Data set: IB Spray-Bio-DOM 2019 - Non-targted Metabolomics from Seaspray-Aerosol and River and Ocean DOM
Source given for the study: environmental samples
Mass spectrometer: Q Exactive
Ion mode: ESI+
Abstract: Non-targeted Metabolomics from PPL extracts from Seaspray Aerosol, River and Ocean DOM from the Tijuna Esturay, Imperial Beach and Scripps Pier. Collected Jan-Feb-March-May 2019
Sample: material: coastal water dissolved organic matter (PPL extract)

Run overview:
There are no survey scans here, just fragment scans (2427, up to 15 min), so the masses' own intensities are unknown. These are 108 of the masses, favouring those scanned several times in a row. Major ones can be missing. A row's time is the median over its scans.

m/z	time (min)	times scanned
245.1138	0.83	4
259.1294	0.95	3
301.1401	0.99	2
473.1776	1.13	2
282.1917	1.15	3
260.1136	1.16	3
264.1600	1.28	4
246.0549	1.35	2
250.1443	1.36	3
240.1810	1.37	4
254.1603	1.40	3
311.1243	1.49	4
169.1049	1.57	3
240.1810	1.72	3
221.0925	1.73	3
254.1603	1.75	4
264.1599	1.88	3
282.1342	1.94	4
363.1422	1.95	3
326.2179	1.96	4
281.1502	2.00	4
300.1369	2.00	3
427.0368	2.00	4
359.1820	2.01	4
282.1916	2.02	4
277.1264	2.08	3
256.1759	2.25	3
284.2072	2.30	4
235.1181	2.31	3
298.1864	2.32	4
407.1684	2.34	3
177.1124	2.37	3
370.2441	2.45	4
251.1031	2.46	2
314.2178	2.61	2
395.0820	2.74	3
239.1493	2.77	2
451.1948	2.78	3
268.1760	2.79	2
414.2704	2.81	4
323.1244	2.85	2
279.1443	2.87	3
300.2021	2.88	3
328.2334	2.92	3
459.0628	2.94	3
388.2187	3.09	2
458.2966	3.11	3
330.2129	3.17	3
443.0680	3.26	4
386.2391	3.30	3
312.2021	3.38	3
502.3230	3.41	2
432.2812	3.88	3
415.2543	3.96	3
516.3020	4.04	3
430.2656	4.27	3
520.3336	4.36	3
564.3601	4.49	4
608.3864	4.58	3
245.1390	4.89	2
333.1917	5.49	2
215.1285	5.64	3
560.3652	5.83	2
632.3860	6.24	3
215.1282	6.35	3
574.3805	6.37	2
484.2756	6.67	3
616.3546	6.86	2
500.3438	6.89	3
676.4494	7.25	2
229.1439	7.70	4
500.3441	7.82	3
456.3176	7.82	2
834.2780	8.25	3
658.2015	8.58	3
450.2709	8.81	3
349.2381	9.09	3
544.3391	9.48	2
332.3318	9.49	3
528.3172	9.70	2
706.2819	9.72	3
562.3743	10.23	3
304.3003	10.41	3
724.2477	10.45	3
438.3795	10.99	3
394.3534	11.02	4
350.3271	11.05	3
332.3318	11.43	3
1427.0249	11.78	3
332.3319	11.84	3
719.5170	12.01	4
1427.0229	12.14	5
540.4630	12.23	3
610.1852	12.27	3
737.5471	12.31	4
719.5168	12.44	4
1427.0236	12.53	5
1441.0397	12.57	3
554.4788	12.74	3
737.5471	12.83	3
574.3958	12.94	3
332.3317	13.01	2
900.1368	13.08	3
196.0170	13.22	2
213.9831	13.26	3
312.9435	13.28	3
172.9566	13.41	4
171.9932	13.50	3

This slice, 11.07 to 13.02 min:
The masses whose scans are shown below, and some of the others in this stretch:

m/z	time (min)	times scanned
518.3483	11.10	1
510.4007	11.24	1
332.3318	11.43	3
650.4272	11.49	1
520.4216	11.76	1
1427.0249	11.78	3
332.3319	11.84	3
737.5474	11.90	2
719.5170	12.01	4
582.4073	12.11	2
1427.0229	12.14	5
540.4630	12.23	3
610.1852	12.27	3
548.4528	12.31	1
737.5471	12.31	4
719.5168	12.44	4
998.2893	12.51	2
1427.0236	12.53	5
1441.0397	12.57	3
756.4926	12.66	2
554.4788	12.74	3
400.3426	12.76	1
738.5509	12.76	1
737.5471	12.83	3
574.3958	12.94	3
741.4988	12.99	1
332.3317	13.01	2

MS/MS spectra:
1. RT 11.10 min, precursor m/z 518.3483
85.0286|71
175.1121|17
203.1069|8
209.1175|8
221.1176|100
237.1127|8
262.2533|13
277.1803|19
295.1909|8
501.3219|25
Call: C30H48NO6+; most likely C30H44O6 as [M+NH4]+. No structure assigned.
Fragment ions:
- 85.0286 C4H5O2+
- 175.1121 C12H15O+
- 203.1069 C13H15O2+
- 209.1175 C12H17O3+
- 221.1176 C13H17O3+
- 237.1127 C13H17O4+
- 262.2533 C18H32N+
- 277.1803 C17H25O3+
- 295.1909 C17H27O4+
- 501.3219 C30H45O6+

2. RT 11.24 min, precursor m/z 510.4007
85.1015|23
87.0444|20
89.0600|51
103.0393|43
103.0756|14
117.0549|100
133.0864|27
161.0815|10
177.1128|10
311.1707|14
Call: C26H56NO8+; most likely C26H52O8 as [M+NH4]+. No structure assigned. Class: Carboxylic acids and derivatives.
Chance of each structure for C26H52O8 [M+NH4]+:
- CCCCCCCCCCCCCOCCOCCOCCOCCOCCOCC(=O)OC (52%)
- other (48%)
Fragment ions:
- 85.1015 C6H13+
- 87.0444 C4H7O2+
- 89.0600 C4H9O2+
- 103.0393 C4H7O3+
- 103.0756 C5H11O2+
- 117.0549 C5H9O3+
- 161.0815 C7H13O4+
- 177.1128 C8H17O4+
- 311.1707 C13H27O8+

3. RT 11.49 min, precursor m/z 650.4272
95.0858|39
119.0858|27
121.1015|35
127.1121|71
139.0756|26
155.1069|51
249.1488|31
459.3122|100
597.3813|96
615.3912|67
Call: C36H60NO9+; most likely C36H56O9 as [M+NH4]+. No structure assigned.
Fragment ions:
- 95.0858 C7H11+
- 119.0858 C9H11+
- 121.1015 C9H13+
- 127.1121 C8H15O+
- 139.0756 C8H11O2+
- 155.1069 C9H15O2+
- 249.1488 C15H21O3+
- 459.3122 C28H43O5+
- 597.3813 C36H53O7+
- 615.3912 C36H55O8+

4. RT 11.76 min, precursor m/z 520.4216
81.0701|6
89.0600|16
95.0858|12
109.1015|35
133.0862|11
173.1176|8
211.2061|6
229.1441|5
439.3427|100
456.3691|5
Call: C28H58NO7+; most likely C28H54O7 as [M+NH4]+. No structure assigned.
Fragment ions:
- 81.0701 C6H9+
- 95.0858 C7H11+
- 109.1015 C8H13+
- 173.1176 C9H17O3+
- 211.2061 C14H27O+
- 229.1441 C12H21O4+
- 439.3427 C26H47O5+
- 456.3691 C26H50NO5+

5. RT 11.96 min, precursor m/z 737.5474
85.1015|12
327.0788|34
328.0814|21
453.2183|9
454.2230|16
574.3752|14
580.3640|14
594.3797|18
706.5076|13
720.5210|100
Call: Formula C40H78N2O6S ([M+Na]+), rings plus double bonds: 3. No structure assigned.
Fragment ions:
- 85.1015 C6H13+
- 454.2230 C21H37NNaO6S+
- 580.3640 C30H55NNaO6S+
- 594.3797 C31H57NNaO6S+
- 706.5076 C39H73NNaO6S+
- 720.5210 C40H75NNaO6S+

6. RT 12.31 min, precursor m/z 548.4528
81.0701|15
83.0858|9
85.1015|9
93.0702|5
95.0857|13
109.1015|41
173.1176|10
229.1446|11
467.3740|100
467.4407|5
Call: C30H62NO7+; most likely C30H58O7 as [M+NH4]+. No structure assigned.
Fragment ions:
- 81.0701 C6H9+
- 83.0858 C6H11+
- 85.1015 C6H13+
- 93.0702 C7H9+
- 95.0857 C7H11+
- 109.1015 C8H13+
- 173.1176 C9H17O3+
- 229.1446 C12H21O4+
- 467.3740 C28H51O5+

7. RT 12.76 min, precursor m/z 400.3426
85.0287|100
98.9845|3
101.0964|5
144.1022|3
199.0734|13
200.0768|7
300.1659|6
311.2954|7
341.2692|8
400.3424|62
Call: [M+H]+ of CAR 16:0, C23H45NO4 (rule-based lipid annotation).
Fragment ions:
- 85.0287 C4H5O2+
- 101.0964 C6H13O+
- 311.2954 C20H39O2+
- 341.2692 C20H37O4+
- 400.3424 C23H46NO4+ (precursor)

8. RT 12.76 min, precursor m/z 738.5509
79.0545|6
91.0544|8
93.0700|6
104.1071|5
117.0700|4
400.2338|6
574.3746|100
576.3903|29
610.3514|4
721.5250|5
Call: Tentative composition C42H76NO9+. This scan alone may not settle the call. Some main peaks are unassigned, so the spectrum may be mixed.

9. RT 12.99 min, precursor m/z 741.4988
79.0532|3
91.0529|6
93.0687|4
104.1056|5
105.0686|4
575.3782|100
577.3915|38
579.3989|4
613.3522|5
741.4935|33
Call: Tentative composition C46H71NaO4P+. Another ion of the same compound would help confirm this.

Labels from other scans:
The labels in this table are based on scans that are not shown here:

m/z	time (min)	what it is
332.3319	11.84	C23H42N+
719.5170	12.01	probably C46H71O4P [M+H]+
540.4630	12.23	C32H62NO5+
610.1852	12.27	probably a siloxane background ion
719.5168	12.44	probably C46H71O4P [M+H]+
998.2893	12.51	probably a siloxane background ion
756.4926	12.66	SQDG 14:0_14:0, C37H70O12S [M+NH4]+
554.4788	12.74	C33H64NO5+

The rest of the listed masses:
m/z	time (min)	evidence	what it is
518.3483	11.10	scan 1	probably C30H44O6 [M+NH4]+
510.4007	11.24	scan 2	probably C26H52O8 [M+NH4]+
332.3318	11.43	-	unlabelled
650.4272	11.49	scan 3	probably C36H56O9 [M+NH4]+
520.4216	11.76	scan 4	probably C28H54O7 [M+NH4]+
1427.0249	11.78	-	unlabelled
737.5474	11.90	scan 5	probably C40H78N2O6S [M+Na]+
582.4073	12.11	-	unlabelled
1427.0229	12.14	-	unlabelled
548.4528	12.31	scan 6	probably C30H58O7 [M+NH4]+
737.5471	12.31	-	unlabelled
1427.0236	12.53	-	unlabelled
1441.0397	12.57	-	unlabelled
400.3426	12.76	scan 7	CAR 16:0, C23H45NO4 [M+H]+
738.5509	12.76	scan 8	tentatively C42H76NO9+ (the spectrum may be mixed)
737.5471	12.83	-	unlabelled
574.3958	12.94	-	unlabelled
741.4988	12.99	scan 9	tentatively C46H71NaO4P+
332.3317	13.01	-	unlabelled